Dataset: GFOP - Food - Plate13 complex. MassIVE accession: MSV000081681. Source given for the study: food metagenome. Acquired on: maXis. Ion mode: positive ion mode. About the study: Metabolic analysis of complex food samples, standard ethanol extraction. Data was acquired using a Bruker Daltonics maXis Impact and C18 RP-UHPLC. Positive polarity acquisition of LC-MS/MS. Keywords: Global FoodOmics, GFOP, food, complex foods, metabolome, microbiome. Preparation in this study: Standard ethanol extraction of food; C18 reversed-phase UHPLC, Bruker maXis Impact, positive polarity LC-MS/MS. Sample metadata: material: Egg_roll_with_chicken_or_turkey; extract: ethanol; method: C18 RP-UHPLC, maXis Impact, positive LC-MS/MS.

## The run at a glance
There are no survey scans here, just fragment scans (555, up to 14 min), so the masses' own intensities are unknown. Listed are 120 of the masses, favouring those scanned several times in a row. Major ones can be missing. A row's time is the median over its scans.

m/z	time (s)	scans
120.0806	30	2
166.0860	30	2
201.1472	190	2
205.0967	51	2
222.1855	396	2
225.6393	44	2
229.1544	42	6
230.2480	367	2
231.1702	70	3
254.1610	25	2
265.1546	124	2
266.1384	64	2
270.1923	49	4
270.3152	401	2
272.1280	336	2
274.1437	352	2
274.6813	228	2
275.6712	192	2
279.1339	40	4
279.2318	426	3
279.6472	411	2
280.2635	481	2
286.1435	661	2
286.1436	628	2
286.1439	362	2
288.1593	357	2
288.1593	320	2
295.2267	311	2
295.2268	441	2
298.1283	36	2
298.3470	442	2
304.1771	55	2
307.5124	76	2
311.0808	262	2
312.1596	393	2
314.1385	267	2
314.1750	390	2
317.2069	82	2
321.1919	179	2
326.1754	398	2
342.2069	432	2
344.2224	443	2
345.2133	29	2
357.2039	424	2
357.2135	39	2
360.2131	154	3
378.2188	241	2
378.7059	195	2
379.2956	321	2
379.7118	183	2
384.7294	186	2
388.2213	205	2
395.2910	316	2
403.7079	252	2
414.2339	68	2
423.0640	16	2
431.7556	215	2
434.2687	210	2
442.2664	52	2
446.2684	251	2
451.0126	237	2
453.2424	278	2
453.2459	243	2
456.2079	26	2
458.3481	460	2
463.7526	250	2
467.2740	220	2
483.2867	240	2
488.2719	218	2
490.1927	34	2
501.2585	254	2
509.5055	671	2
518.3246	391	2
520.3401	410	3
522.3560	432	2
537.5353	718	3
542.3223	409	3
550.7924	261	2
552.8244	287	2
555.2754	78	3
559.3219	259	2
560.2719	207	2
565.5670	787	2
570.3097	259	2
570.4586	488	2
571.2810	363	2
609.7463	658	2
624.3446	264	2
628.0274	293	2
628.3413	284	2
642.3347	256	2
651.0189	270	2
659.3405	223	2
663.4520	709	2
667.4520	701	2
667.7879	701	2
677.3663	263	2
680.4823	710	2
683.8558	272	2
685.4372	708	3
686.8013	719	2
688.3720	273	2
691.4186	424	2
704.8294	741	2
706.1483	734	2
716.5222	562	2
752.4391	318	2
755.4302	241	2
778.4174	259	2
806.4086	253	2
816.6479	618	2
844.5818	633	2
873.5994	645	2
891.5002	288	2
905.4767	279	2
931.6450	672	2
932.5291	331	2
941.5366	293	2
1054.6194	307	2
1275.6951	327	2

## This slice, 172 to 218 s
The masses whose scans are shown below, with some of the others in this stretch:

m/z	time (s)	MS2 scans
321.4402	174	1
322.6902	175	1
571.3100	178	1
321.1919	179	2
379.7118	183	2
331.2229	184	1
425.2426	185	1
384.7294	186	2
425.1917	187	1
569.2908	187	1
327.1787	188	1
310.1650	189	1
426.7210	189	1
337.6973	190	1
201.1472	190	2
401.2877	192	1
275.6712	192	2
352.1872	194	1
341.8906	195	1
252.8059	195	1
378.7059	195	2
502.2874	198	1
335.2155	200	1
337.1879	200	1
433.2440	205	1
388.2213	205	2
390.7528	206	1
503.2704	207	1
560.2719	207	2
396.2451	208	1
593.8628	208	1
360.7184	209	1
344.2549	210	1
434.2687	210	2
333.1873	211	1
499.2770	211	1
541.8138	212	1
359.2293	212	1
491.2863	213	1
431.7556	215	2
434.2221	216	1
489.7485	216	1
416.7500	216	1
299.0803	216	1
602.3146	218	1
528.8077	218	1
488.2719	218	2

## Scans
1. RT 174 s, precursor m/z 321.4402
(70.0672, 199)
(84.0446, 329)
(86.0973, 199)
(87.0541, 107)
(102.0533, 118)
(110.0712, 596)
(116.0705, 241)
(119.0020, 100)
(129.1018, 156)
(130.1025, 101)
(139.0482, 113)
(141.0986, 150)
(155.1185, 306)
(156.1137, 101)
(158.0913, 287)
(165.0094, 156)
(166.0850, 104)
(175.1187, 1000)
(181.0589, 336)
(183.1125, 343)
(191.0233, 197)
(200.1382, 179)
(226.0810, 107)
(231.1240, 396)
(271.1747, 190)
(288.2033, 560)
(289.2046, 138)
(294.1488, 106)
Small ions: 116.0705 C5H10NO2+, 86.0973 C5H12N+, 84.0446 C4H6NO+. No confident formula. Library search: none.

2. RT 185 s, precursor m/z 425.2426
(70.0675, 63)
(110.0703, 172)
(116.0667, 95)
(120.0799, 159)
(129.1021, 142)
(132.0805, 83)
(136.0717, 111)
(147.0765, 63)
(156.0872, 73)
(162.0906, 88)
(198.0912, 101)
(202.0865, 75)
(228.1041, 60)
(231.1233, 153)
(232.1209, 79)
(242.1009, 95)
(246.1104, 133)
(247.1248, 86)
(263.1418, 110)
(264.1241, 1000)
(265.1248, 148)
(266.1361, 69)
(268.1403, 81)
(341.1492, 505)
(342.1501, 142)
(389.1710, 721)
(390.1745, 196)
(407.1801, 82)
Small ions: 132.0805 C9H10N+, 120.0799 C8H10N+, 110.0703 C5H8N3+. No confident formula. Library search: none.

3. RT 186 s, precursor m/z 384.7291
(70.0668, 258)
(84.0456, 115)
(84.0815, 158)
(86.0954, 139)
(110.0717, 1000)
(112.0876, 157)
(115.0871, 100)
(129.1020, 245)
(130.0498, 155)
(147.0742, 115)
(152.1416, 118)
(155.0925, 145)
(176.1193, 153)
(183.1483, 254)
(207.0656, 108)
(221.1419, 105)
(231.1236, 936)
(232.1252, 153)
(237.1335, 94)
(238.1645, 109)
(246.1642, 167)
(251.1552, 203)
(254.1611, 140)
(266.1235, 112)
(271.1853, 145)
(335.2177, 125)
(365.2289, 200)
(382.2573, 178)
Small ions: 130.0498 C5H8NO3+, 115.0871 C5H11N2O+, 86.0954 C5H12N+, 84.0815 C5H10N+. No confident formula. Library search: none.

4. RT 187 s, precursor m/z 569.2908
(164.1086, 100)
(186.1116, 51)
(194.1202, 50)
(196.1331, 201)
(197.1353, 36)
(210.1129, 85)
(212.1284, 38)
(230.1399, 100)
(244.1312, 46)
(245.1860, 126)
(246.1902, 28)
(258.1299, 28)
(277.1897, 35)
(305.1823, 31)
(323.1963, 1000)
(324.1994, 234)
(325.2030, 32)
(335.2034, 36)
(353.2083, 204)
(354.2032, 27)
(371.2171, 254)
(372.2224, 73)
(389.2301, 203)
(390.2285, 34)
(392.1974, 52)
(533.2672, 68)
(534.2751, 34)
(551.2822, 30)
Mass differences fit C12H20O10 to 245.1860. No confident formula. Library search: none.

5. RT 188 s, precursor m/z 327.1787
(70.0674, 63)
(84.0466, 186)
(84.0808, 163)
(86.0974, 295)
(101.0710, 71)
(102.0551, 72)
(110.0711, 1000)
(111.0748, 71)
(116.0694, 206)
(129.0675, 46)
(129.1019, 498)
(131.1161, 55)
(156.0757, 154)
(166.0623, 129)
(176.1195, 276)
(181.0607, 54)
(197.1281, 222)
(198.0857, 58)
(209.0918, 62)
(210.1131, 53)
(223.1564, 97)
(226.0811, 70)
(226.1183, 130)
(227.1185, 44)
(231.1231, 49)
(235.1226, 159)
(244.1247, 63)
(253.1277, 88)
Small ions: 156.0757 C6H10N3O2+, 102.0551 C4H8NO2+, 101.0710 C4H9N2O+, 84.0808 C5H10N+. No confident formula. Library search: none.

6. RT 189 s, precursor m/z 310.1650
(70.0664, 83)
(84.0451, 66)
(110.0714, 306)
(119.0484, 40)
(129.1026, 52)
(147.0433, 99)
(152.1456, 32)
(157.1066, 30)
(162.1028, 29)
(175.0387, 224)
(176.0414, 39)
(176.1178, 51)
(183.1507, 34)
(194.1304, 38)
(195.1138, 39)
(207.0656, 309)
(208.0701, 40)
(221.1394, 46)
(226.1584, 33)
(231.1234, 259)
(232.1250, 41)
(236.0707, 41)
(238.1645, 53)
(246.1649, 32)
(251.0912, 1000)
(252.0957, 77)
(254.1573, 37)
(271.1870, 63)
Likely Sinapine, COc1cc(C=CC(=O)OCC[N+](C)(C)C)cc(OC)c1O (C16H24NO5, [M]+). Likely class: Cinnamic acids and derivatives.
Possible structures for C16H24NO5 [M]+ (probability): Sinapine, COc1cc(C=CC(=O)OCC[N+](C)(C)C)cc(OC)c1O 0.89; none of these 0.11
Peaks: 84.0451: C4H6NO+; 119.0484: C8H7O+; 147.0433: C9H7O2+ coumaroyl acylium; 207.0656: C11H11O4+ (*C(=O)C=Cc1cc(OC)c(O)c(OC)c1); 221.1394: C10H21O5+; 231.1234: C11H19O5+; 251.0912: C13H15O5+ (*CCOC(=O)C=Cc1cc(OC)c(O)c(OC)c1)

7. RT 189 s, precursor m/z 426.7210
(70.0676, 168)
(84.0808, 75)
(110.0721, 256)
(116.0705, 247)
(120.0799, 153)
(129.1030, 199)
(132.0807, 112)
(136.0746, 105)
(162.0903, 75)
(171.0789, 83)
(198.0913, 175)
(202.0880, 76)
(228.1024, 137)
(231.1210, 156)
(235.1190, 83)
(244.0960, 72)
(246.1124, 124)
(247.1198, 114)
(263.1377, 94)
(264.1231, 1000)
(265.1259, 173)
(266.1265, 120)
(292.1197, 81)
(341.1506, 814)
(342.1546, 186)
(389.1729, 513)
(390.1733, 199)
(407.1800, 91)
Small ions: 132.0807 C9H10N+, 129.1030 C6H13N2O+, 120.0799 C8H10N+, 116.0705 C5H10NO2+, 84.0808 C5H10N+. No confident formula. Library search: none.

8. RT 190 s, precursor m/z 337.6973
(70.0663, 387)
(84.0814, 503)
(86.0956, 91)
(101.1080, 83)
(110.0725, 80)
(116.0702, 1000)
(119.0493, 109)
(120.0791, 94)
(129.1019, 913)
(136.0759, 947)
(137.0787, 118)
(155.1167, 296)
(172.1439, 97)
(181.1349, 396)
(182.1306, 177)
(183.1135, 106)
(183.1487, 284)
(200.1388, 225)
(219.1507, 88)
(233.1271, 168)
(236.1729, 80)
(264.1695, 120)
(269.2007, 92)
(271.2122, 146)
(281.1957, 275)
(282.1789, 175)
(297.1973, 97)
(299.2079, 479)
Small ions: 136.0759 C8H10NO+, 116.0702 C5H10NO2+, 101.1080 C5H13N2+, 86.0956 C5H12N+, 84.0814 C5H10N+. No confident formula. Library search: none.

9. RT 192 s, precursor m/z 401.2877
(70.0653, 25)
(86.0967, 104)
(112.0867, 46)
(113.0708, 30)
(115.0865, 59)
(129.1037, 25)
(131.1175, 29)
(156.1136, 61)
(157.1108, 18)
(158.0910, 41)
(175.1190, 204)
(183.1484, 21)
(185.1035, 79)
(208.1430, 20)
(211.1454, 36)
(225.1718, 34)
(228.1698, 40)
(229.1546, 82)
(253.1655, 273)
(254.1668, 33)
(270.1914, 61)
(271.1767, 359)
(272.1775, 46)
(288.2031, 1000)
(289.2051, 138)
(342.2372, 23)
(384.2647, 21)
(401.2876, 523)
Likely leucylisoleucylarginine, CCC(C)C(NC(=O)C(N)CC(C)C)C(=O)NC(CCCN=C(N)N)C(=O)O or a close isomer (C18H36N6O4, [M+H]+).
Peaks: 86.0967: C5H12N+; 112.0867: C5H10N3+; 115.0865: C5H11N2O+; 156.1136: C7H14N3O+; 175.1190: C6H15N4O2+; 185.1035: C7H13N4O2+; 228.1698: C11H22N3O2+; 229.1546: C11H21N2O3+; 253.1655: C12H21N4O2+; 270.1914: C12H24N5O2+; 271.1767: C12H23N4O3+; 288.2031: C12H26N5O3+; 401.2876: C18H37N6O4+ (precursor)

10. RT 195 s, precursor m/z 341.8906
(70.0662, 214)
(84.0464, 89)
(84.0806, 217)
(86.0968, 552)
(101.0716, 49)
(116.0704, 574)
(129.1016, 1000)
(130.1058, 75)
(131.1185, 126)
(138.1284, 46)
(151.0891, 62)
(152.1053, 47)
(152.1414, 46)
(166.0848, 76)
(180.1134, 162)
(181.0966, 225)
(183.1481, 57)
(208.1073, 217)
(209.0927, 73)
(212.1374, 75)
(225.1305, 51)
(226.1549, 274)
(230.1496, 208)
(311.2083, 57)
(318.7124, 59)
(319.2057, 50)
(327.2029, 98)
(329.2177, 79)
Small ions: 131.1185 C6H15N2O+, 116.0704 C5H10NO2+, 86.0968 C5H12N+, 84.0806 C5H10N+. No confident formula. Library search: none.

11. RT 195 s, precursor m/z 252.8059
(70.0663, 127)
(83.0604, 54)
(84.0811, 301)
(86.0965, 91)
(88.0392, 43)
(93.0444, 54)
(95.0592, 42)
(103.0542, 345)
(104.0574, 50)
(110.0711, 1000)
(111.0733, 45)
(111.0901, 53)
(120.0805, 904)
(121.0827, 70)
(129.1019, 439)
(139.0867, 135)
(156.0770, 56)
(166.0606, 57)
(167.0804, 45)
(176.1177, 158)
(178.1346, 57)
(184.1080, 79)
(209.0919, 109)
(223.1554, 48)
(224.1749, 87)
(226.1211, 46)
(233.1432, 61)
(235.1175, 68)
No confident formula. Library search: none.

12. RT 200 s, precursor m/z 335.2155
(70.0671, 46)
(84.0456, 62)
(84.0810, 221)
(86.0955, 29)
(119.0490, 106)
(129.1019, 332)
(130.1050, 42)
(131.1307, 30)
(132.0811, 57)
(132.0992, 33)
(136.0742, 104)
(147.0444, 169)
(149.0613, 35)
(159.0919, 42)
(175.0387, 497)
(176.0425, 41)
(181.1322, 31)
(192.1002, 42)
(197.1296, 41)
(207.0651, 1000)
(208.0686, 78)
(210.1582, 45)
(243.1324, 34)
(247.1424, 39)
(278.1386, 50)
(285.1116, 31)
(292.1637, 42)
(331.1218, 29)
Small ions: 132.0811 C9H10N+, 84.0810 C5H10N+. No confident formula. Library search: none.

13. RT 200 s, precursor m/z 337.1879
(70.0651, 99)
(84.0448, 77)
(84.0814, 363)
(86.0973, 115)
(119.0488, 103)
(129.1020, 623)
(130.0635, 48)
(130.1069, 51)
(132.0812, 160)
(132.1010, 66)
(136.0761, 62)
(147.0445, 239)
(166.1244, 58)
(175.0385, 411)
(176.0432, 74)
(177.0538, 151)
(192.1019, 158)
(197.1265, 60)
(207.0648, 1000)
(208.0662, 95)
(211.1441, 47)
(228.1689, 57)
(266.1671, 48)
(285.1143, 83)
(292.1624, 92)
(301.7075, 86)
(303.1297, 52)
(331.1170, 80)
Tentatively Sinapoylagmatine, COc1cc(C=CC(=O)NCCCCN=C(N)N)cc(OC)c1O (C16H24N4O4, [M+H]+). This scan alone may not settle the call.
Possible structures for C16H24N4O4 [M+H]+ (probability): Sinapoylagmatine, COc1cc(C=CC(=O)NCCCCN=C(N)N)cc(OC)c1O 0.53; none of these 0.47
Peaks: 70.0651: C4H8N+; 84.0448: C4H6NO+; 84.0814: C5H10N+; 86.0973: C5H12N+; 119.0488: C8H7O+; 129.1020: C6H13N2O+; 132.0812: C9H10N+; 132.1010: C6H14NO2+; 136.0761: C8H10NO+; 147.0445: C9H7O2+; 175.0385: C10H7O3+; 177.0538: C10H9O3+; 192.1019: C11H14NO2+; 207.0648: C11H11O4+; 211.1441: C11H19N2O2+

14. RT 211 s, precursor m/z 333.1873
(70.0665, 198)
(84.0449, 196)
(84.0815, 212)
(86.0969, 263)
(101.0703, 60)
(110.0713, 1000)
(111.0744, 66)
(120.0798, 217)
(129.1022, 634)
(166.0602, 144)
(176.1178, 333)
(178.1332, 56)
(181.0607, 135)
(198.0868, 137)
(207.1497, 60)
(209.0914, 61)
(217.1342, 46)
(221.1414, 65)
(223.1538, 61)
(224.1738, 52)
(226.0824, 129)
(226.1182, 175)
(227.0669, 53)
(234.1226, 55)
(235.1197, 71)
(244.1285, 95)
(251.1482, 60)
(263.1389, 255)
Small ions: 120.0798 C8H10N+, 101.0703 C4H9N2O+, 86.0969 C5H12N+, 84.0815 C5H10N+, 84.0449 C4H6NO+. No confident formula. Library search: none.

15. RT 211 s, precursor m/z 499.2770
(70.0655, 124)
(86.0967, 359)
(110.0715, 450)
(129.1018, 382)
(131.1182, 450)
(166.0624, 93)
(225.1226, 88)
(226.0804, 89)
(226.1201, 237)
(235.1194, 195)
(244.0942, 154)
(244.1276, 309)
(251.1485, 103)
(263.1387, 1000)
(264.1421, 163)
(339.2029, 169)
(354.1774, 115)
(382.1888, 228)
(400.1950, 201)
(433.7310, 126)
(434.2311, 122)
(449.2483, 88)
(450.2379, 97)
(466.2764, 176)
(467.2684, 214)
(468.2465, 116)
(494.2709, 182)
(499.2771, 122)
Small ions: 131.1182 C6H15N2O+, 86.0967 C5H12N+, 70.0655 C4H8N+. No confident formula. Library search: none.

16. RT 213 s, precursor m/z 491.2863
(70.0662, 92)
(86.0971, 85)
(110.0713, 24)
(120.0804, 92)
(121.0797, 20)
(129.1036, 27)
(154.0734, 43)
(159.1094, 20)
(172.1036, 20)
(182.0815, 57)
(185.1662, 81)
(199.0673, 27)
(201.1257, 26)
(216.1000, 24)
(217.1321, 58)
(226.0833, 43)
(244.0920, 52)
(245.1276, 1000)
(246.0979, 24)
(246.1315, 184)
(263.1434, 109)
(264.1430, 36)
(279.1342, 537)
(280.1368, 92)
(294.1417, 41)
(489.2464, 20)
Ion formula probably C25H39N4O6+.
Peaks: 86.0971: C5H12N+; 120.0804: C8H10N+; 182.0815: C9H12NO3+; 217.1321: C13H17N2O+; 244.0920: C9H14N3O5+; 245.1276: C14H17N2O2+; 263.1434: C19H19O+; 279.1342: C14H19N2O4+

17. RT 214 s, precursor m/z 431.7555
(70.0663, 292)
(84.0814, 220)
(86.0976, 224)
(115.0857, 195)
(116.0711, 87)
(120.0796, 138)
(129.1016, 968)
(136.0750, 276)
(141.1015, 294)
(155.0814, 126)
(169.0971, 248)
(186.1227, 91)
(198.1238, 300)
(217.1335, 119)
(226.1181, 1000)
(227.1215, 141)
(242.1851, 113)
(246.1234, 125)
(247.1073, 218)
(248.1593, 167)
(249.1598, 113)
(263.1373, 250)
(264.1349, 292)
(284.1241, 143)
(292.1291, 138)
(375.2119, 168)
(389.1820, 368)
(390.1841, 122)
Small ions: 116.0711 C5H10NO2+, 115.0857 C5H11N2O+, 84.0814 C5H10N+. No confident formula. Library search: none.

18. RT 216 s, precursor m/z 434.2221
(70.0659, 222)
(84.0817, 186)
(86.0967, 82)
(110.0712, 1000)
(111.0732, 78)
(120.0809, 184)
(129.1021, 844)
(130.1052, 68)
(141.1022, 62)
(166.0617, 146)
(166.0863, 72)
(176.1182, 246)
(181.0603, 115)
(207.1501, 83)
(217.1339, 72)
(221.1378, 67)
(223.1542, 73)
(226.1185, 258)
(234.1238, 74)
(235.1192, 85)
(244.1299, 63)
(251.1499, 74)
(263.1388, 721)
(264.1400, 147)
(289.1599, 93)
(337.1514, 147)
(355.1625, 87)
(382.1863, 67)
Small ions: 141.1022 C7H13N2O+, 120.0809 C8H10N+, 86.0967 C5H12N+, 84.0817 C5H10N+, 70.0659 C4H8N+. No confident formula. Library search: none.

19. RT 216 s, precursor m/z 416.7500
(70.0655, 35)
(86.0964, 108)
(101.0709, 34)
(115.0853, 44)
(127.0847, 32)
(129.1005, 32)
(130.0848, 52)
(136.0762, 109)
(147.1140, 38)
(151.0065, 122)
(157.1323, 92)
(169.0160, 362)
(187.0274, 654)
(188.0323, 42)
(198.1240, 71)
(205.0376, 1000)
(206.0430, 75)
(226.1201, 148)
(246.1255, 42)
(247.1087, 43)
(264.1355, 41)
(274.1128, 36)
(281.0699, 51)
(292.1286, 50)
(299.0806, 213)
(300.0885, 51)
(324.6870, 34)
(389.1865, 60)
Small ions: 136.0762 C8H10NO+, 86.0964 C5H12N+. No confident formula. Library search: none.

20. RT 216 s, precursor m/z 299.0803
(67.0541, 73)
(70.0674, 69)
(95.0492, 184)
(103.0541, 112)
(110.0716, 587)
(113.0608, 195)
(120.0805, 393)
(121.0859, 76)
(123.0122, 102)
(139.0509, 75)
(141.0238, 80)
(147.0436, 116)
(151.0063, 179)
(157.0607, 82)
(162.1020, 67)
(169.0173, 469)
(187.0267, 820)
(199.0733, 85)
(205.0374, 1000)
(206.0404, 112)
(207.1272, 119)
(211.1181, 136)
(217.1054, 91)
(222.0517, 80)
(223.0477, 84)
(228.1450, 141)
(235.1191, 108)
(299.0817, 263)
Small ions: 162.1020 C9H12N3+, 157.0607 C6H9N2O3+, 120.0805 C8H10N+, 103.0541 C8H7+, 67.0541 C5H7+. Formula candidates: C11H15N4O4S+, score 0.26. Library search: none.

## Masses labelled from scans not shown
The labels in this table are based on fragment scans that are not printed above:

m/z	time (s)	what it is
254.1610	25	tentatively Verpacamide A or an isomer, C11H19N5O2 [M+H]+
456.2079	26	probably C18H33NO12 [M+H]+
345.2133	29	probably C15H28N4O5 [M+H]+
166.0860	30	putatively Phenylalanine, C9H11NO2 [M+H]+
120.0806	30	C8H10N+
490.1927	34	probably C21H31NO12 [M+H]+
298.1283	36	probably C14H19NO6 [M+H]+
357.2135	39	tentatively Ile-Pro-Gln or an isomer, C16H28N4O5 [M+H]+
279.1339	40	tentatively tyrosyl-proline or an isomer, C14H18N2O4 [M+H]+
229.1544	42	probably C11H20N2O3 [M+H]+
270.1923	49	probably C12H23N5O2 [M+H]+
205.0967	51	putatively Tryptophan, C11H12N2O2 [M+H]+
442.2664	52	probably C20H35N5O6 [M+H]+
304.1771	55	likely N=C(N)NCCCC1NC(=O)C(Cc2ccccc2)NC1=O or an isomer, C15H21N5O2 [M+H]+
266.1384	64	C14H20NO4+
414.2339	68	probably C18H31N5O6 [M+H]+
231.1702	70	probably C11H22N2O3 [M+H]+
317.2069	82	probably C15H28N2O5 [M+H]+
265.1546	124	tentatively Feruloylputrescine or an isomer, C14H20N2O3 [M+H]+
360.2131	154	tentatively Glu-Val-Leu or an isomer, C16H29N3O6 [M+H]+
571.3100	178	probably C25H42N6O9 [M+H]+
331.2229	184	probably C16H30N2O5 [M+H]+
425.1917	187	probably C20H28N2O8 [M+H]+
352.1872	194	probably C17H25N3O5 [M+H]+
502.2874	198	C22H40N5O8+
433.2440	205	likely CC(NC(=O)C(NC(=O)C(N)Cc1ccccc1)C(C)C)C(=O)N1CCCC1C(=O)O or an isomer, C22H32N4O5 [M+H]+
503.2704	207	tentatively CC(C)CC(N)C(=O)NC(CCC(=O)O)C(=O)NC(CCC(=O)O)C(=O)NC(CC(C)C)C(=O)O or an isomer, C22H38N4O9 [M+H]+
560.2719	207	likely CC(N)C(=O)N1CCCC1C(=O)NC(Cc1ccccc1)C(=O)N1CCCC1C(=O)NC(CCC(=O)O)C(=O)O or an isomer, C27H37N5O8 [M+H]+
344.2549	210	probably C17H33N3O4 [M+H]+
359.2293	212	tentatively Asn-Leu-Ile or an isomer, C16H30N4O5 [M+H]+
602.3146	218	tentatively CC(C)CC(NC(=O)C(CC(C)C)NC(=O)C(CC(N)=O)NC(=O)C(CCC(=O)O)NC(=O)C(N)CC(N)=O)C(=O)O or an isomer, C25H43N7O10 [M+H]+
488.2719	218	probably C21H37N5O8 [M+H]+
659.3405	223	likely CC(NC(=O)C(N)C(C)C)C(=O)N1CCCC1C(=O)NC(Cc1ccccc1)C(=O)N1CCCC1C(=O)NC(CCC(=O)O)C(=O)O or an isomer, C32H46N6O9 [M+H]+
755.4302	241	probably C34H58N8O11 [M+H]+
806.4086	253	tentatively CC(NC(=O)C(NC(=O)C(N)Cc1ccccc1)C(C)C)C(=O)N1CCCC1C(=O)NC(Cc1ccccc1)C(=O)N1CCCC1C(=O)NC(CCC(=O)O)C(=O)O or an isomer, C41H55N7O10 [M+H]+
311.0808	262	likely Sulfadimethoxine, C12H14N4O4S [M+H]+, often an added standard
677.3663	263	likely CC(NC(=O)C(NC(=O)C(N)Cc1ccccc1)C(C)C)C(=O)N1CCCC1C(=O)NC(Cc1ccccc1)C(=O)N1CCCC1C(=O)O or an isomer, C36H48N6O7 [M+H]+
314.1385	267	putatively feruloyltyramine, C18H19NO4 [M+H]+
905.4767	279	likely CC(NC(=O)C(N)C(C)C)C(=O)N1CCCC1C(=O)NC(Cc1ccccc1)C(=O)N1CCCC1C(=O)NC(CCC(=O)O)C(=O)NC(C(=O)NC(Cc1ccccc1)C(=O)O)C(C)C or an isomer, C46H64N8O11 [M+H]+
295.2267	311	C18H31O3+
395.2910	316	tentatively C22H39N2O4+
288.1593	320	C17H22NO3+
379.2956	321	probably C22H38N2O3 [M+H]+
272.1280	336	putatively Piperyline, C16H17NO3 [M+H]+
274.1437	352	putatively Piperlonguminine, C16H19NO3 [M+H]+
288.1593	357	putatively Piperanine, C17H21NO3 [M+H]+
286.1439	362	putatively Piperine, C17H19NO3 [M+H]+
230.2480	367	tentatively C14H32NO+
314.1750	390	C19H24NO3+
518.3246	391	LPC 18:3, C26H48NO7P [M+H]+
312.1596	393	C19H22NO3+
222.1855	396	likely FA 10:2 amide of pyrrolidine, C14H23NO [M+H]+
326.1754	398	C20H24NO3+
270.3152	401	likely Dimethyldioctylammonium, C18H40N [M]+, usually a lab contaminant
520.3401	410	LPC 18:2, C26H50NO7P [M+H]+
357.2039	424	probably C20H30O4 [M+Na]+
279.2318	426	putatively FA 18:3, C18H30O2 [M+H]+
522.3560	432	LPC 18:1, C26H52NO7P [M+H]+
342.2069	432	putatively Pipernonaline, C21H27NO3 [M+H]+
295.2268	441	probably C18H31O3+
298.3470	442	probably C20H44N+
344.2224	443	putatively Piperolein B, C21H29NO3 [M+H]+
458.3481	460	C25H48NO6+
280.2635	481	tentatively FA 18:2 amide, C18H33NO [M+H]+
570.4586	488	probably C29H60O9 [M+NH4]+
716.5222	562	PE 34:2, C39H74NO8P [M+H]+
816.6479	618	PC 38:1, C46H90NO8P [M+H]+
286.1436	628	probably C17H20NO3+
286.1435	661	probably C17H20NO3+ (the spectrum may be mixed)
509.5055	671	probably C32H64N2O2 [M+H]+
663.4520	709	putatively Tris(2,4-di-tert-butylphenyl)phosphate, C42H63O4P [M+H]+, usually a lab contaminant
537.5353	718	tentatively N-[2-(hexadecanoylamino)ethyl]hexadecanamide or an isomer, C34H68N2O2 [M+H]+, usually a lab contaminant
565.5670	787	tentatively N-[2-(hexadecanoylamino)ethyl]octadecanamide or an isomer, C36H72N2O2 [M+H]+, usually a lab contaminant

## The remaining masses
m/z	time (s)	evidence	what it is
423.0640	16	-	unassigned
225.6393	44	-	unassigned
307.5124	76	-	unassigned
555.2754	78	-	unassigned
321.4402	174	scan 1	unassigned
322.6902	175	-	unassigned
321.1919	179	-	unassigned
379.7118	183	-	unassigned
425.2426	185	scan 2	unassigned
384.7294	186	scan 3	unassigned
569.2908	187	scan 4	unassigned
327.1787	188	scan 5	unassigned
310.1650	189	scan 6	likely Sinapine, C16H24NO5 [M]+
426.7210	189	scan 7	unassigned
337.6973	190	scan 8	unassigned
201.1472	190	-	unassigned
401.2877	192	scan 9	likely leucylisoleucylarginine or an isomer, C18H36N6O4 [M+H]+
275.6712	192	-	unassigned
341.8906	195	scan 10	unassigned
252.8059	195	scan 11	unassigned
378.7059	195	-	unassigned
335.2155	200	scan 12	unassigned
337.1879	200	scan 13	tentatively Sinapoylagmatine, C16H24N4O4 [M+H]+
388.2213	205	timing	probably [M+2Na-H]+ of the molecule that gives 344.2549 (C17H33N3O4)
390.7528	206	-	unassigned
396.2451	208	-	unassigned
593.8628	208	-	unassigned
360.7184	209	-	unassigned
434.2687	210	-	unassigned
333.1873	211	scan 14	unassigned
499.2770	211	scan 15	unassigned
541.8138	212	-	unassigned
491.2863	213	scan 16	tentatively C25H39N4O6+
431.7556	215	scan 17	unassigned
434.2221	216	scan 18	unassigned
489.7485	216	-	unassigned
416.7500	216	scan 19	unassigned
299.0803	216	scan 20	unassigned
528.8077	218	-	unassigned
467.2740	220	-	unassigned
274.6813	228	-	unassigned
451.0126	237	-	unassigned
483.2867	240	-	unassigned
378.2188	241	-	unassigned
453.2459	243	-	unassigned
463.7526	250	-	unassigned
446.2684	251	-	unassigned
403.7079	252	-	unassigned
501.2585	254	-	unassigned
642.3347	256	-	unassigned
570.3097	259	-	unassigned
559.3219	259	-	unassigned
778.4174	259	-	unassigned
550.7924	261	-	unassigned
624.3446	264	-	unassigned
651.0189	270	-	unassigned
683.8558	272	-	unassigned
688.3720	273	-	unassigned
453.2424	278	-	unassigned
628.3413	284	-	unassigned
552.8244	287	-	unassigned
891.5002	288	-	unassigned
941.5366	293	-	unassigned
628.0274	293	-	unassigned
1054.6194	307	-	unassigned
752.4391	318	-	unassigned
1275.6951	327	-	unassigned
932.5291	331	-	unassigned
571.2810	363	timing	probably [2M+H]+ of the molecule that gives 286.1439 (putatively Piperine)
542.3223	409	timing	probably [M+Na]+ of the molecule that gives 520.3401 (LPC 18:2)
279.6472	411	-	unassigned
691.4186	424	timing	probably [2M+Na]+ of the molecule that gives 357.2039 (C20H30O4)
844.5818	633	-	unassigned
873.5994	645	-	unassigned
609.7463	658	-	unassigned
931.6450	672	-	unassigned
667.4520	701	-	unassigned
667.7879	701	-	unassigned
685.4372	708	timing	probably [M+Na]+ of the molecule that gives 663.4520 (putatively Tris(2,4-di-tert-butylphenyl)phosphate), usually a lab contaminant
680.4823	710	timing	probably [M+NH4]+ of the molecule that gives 663.4520 (putatively Tris(2,4-di-tert-butylphenyl)phosphate), usually a lab contaminant
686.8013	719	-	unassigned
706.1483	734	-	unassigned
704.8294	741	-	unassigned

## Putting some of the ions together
- At 210 s, 2 masses probably come from one molecule, C17H33N3O4: 344.2549 [M+H]+ and 388.2213 [M+2Na-H]+.
- At 362 s, 2 masses probably come from one molecule, putatively Piperine (C17H19NO3): 286.1439 [M+H]+ and 571.2810 [2M+H]+.
- At 410 s, 2 masses probably come from one molecule, LPC 18:2 (C26H50NO7P): 520.3401 [M+H]+ and 542.3223 [M+Na]+.
- At 424 s, 2 masses probably come from one molecule, C20H30O4: 357.2039 [M+Na]+ and 691.4186 [2M+Na]+.
- At 709 s, 3 masses probably come from one molecule, putatively Tris(2,4-di-tert-butylphenyl)phosphate (C42H63O4P), usually a lab contaminant: 663.4520 [M+H]+, 685.4372 [M+Na]+ and 680.4823 [M+NH4]+.